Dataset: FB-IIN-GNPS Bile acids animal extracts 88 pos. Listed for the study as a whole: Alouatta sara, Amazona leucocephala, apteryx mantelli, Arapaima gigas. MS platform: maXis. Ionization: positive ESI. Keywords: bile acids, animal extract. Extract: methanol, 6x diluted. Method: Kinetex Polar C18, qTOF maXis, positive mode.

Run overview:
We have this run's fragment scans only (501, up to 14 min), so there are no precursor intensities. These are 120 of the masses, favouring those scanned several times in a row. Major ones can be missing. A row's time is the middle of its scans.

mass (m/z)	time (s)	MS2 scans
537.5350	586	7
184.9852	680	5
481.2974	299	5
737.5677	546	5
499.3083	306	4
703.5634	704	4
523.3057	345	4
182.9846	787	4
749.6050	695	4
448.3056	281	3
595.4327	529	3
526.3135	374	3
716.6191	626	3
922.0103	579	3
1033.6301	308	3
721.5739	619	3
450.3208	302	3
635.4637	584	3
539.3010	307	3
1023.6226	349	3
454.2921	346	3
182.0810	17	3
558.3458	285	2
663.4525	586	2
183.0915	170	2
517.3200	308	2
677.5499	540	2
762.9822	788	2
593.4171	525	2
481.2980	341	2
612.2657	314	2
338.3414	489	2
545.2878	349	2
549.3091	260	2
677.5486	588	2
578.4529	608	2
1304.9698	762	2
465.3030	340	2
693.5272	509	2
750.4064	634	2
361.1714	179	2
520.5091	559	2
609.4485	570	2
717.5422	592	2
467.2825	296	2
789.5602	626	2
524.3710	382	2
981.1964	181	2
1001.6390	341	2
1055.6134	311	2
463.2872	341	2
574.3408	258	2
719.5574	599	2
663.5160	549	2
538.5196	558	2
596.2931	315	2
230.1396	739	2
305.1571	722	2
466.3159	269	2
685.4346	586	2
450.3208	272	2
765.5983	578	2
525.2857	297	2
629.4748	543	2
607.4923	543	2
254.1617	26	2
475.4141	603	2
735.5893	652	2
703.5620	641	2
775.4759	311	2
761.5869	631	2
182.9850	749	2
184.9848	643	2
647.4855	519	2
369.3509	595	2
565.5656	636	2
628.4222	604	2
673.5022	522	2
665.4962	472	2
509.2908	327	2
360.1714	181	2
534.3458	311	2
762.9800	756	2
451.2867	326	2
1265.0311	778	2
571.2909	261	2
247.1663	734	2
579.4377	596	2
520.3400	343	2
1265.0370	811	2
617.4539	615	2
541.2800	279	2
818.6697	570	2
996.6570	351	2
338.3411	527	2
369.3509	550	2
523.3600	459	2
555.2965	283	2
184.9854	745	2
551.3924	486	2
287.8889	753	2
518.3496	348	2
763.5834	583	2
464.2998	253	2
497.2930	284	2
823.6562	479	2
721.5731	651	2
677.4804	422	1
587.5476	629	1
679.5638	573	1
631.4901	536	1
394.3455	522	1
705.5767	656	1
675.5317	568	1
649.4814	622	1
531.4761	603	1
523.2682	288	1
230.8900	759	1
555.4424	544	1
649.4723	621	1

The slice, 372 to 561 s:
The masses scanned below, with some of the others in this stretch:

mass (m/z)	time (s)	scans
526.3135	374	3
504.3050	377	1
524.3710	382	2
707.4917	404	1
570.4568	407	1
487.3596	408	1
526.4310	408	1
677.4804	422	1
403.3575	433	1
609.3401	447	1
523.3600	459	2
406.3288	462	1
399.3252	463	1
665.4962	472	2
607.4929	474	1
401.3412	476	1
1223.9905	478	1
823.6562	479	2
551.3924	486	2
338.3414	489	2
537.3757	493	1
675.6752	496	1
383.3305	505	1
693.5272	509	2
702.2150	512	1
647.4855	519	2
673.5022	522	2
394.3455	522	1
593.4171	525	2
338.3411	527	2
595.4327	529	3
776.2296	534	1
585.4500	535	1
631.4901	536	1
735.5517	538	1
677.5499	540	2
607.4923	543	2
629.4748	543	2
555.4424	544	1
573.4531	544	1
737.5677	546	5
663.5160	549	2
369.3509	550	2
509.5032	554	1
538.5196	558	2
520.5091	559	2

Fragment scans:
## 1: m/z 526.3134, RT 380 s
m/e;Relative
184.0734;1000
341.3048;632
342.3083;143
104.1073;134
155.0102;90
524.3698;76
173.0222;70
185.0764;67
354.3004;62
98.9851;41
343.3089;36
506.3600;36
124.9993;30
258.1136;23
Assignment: Tentatively the lipid LPS 18:0 (C24H48NO9P, [M+H]+).
Peaks: 354.3004 = C21H40NO3+ (C3H9O6P lost); 341.3048 = C21H41O3+ (C3H8NO6P lost); 184.0734 = C5H15NO4P+; 155.0102 = C3H8O5P+; 104.1073 = C5H14NO+; 98.9851 = H4O4P+

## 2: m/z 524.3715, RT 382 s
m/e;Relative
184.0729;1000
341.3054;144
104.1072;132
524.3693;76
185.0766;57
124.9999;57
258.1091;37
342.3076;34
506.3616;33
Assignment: [M+H]+ of LPC 18:0, C26H54NO7P (rule-based lipid annotation).
Peaks: 524.3693 = precursor; 341.3054 = C21H41O3+ (C5H14NO4P lost); 184.0729 = C5H15NO4P+; 124.9999 = C2H6O4P+; 104.1072 = C5H14NO+

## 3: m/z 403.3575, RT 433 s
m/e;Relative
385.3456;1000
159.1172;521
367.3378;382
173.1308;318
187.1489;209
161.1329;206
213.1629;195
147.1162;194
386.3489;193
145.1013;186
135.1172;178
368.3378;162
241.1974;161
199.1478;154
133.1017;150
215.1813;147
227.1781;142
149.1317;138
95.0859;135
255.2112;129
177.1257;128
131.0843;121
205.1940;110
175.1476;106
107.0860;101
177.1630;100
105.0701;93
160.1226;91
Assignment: C27H47O2+; most likely C27H46O2 as [M+H]+. No structure assigned. Class: Steroids and steroid derivatives.
Candidates for C27H46O2 [M+H]+, with the chance of each: CC(C)CCCC(C)C1CCC2C3CC4OC45CC(O)CCC5(C)C3CCC12C (0.14); 4beta-hydroxy-cholesterol (LMST01010014), CC(C)CCCC(C)C1CCC2C3CC=C4C(O)C(O)CCC4(C)C3CCC12C (0.11); CC(C)CCCC(C)C1CCC2C3CC(O)C4(C)CC(O)CCC4=C3CCC12C (0.08); 5Alpha-Cholestan-3Beta-Ol-6-One, CC(C)CCCC(C)C1CCC2C3CC(=O)C4CC(O)CCC4(C)C3CCC12C (0.06); CC(C)CCCC(C)C1CCC2C3CC=C4CC(O)CCC4(C)C3C(O)CC12C (0.05); not listed (0.56)
Peaks: 385.3456 = C27H45O+ (H2O lost); 213.1629 = C16H21+; 199.1478 = C15H19+; 187.1489 = C14H19+; 177.1630 = C13H21+; 175.1476 = C13H19+; 161.1329 = C12H17+; 159.1172 = C12H15+; 149.1317 = C11H17+; 147.1162 = C11H15+; 145.1013 = C11H13+; 135.1172 = C10H15+; 133.1017 = C10H13+; 107.0860 = C8H11+; 105.0701 = C8H9+; 95.0859 = C7H11+

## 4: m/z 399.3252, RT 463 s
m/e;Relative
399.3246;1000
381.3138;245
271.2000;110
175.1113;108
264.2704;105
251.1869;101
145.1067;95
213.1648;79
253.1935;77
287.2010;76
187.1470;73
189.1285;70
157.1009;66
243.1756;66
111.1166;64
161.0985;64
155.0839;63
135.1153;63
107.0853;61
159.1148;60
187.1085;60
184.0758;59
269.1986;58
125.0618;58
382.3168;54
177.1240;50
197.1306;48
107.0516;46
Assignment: Composition C27H43O2+; not identified further.

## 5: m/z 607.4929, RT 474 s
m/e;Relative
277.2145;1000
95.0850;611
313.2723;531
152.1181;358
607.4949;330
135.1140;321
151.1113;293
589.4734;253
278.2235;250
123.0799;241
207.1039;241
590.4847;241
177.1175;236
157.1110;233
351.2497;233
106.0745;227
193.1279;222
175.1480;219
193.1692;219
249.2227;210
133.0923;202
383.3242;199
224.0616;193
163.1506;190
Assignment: Best ion formula, uncertain: C37H67O6+.

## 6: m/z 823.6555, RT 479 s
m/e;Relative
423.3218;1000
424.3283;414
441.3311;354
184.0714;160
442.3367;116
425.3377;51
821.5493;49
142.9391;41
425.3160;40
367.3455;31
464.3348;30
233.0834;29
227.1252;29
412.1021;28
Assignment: Composition C54H88NaO4+; not identified further. Class: Steroids and steroid derivatives.
Peaks: 425.3377 = C27H46NaO2+; 423.3218 = C27H44NaO2+

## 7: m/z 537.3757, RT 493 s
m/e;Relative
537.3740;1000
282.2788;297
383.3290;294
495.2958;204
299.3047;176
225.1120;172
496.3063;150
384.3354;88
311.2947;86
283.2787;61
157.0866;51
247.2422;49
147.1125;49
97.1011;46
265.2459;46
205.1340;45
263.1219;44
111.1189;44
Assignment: Small ions: 157.0866 C8H13O3+, 147.1125 C6H15N2O2+, 97.1011 C7H13+.

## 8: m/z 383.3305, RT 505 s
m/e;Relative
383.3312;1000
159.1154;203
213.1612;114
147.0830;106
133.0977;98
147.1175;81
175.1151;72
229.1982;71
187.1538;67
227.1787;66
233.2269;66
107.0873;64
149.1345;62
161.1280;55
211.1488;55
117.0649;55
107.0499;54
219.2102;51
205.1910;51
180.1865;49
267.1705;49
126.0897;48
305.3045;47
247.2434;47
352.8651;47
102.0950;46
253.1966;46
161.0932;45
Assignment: C27H43O+; most likely C27H42O as [M+H]+. No structure assigned.

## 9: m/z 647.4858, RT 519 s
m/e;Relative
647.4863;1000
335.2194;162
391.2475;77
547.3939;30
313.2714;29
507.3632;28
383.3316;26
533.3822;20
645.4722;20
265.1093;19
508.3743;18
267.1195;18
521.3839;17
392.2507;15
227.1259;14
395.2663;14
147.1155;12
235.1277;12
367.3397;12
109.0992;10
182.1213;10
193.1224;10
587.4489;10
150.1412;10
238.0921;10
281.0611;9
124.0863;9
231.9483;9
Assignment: Small ions: 124.0863 C6H10N3+.

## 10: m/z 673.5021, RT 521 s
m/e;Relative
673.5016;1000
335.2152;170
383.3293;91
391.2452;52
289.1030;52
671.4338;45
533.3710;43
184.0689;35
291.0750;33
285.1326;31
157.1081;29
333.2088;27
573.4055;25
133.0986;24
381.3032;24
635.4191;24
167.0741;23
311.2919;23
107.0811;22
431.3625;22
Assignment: Small ions: 157.1081 C6H13N4O+, 107.0811 C3H11N2O2+.

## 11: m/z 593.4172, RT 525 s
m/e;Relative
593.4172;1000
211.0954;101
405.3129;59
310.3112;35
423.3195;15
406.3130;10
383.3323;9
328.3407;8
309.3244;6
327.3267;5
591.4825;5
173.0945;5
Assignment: Composition C36H58NaO5+; not identified further.

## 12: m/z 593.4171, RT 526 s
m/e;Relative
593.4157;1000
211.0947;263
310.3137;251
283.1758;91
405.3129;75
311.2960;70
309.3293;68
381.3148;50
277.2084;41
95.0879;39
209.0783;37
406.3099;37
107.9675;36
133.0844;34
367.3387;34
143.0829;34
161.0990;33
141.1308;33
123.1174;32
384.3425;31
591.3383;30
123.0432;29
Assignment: Composition C36H58NaO5+; not identified further. A better scan would help confirm this.

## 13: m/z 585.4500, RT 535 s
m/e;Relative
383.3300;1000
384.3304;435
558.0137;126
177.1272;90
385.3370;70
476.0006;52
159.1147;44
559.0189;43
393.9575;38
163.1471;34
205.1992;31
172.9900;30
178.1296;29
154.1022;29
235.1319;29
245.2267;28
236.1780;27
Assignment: Best ion formula, uncertain: C37H61O5+.
Peaks: 383.3300 = C27H43O+; 177.1272 = C12H17O+

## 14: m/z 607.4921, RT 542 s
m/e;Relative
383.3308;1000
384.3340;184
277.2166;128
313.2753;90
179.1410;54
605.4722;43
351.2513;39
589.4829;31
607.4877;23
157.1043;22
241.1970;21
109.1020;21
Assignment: Best ion formula, uncertain: C37H67O6+. A better scan would help confirm this. Much of the strong signal is not assigned to this ion.

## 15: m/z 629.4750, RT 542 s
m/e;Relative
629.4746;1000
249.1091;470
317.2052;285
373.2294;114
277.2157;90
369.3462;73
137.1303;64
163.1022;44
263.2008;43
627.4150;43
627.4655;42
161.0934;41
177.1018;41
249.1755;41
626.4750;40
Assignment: Best ion formula, uncertain: C37H66NaO6+. A better scan would help confirm this.
Peaks: 629.4746 = precursor; 277.2157 = C18H29O2+; 263.2008 = C17H27O2+; 249.1091 = C12H18NaO4+; 161.0934 = C9H14NaO+

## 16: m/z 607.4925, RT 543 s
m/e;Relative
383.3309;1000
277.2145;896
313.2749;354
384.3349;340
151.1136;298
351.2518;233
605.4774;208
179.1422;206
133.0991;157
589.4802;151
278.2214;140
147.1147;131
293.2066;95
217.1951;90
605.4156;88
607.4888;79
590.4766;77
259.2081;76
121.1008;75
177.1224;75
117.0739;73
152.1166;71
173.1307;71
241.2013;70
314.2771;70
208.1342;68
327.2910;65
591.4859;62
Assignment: Composition C37H67O6+; not identified further.

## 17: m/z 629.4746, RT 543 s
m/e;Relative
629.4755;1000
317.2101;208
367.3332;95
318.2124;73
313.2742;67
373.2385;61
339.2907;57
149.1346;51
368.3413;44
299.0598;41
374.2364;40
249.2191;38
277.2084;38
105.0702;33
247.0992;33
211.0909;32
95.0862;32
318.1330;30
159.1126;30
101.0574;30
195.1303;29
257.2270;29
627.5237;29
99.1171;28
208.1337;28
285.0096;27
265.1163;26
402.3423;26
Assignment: Best ion formula, uncertain: C37H66NaO6+.

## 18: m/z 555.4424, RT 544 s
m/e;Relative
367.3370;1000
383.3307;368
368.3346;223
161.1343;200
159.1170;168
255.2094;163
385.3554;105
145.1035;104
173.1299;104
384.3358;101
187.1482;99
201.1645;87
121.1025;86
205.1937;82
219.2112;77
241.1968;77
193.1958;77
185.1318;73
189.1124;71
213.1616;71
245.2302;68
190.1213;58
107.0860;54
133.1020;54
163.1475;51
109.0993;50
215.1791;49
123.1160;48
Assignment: Small ions: 163.1475 C12H19+, 159.1170 C12H15+, 107.0860 C8H11+.

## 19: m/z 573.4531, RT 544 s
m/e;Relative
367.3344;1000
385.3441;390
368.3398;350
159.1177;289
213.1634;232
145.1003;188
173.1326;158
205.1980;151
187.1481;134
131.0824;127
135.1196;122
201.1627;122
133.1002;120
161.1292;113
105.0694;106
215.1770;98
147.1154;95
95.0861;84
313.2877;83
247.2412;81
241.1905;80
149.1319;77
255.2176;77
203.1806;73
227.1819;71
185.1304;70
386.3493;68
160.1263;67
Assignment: Small ions: 173.1326 C13H17+, 149.1319 C11H17+, 105.0694 C8H9+, 95.0861 C7H11+.

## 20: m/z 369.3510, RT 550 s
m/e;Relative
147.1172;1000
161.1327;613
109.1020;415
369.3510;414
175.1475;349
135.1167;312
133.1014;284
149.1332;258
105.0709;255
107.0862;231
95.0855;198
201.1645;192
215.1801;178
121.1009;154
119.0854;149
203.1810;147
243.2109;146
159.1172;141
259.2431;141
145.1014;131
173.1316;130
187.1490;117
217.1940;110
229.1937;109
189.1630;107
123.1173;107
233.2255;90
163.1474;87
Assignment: C27H45+; most likely C27H48O2 as [M+H-2H2O]+. No structure assigned. Class: Steroids and steroid derivatives.
Candidates for C27H48O2 [M+H-2H2O]+, with the chance of each: 5-beta-cholestan-3-beta,6-beta-diol, CC(C)CCCC(C)C1CCC2C3CC(O)C4CC(O)CCC4(C)C3CCC12C (0.13); CC(C)CCCC(C)C1CCC2C3CCC4CC(O)CC(O)C4(C)C3CCC12C (0.06); 5beta-cholestane-3alpha,7alpha-diol, CC(C)CCCC(C)C1CCC2C3C(O)CC4CC(O)CCC4(C)C3CCC12C (0.05); 5alpha-Hydroxycholesterol, CC(C)CCCC(C)C1CCC2C3CCC4(O)CC(O)CCC4(C)C3CCC12C (0.05); not listed (0.71)
Peaks: 369.3510 = precursor; 259.2431 = C19H31+ (C8H14 lost); 243.2109 = C18H27+ (C9H18 lost); 233.2255 = C17H29+ (C10H16 lost); 217.1940 = C16H25+ (C11H20 lost); 215.1801 = C16H23+ (C11H22 lost); 201.1645 = C15H21+ (C12H24 lost); 189.1630 = C14H21+ (C13H24 lost); 187.1490 = C14H19+ (C13H26 lost); 175.1475 = C13H19+ (C14H26 lost); 173.1316 = C13H17+ (C14H28 lost); 163.1474 = C12H19+; 161.1327 = C12H17+; 159.1172 = C12H15+; 149.1332 = C11H17+; 147.1172 = C11H15+; 145.1014 = C11H13+; 135.1167 = C10H15+; 133.1014 = C10H13+; 123.1173 = C9H15+; 121.1009 = C9H13+; 119.0854 = C9H11+; 109.1020 = C8H13+; 107.0862 = C8H11+; 95.0855 = C7H11+

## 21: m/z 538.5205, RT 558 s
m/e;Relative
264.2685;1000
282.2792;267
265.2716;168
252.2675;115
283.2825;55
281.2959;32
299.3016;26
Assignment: The fragments point to ceramide: Cer 18:1;O2/16:0, C34H67NO3, [M+H]+. Double-bond positions are not determined.
Peaks: 282.2792 = C18H36NO+; 264.2685 = C18H34N+; 252.2675 = C17H34N+

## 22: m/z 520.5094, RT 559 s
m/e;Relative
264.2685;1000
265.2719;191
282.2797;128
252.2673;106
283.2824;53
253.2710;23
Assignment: [M+H-H2O]+ of Cer 18:1;O2/16:0, C34H67NO3 (rule-based lipid annotation). Double-bond positions are not determined.
Peaks: 282.2797 = C18H36NO+; 264.2685 = C18H34N+

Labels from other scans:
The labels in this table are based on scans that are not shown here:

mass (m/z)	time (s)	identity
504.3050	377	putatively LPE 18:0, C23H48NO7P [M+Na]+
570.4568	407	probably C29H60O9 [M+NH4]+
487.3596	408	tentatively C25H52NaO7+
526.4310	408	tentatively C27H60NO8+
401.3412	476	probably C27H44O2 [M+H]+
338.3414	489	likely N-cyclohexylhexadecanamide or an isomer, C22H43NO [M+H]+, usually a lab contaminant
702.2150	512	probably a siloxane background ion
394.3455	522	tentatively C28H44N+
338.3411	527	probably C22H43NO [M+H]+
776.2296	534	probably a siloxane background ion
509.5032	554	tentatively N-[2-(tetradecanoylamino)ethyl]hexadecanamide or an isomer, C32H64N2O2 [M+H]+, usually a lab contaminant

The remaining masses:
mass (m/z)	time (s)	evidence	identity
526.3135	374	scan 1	tentatively LPS 18:0, C24H48NO9P [M+H]+
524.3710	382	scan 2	LPC 18:0, C26H54NO7P [M+H]+
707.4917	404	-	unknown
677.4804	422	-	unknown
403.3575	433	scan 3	probably C27H46O2 [M+H]+
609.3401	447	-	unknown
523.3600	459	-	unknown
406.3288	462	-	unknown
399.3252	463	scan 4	probably C27H43O2+
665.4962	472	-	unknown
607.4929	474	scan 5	tentatively C37H67O6+
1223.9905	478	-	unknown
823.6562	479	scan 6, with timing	probably [2M+Na]+ of the molecule that gives 401.3412 (C27H44O2)
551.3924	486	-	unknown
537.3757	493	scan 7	unknown
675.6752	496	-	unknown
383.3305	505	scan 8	probably C27H42O [M+H]+
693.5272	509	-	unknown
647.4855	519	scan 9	unknown
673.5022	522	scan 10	unknown
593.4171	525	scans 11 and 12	probably C36H58NaO5+
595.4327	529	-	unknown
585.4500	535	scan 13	tentatively C37H61O5+
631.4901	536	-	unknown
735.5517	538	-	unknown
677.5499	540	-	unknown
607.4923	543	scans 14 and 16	tentatively C37H67O6+ (the spectrum may be mixed)
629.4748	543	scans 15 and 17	tentatively C37H66NaO6+
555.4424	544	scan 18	unknown
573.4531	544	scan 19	unknown
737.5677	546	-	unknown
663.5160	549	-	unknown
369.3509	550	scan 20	probably C27H48O2 [M+H-2H2O]+
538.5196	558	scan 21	Cer 18:1;O2/16:0, C34H67NO3 [M+H]+
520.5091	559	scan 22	Cer 18:1;O2/16:0, C34H67NO3 [M+H-H2O]+

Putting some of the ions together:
- At 476 s, 2 masses probably come from one molecule, C27H44O2: 401.3412 [M+H]+ and 823.6562 [2M+Na]+.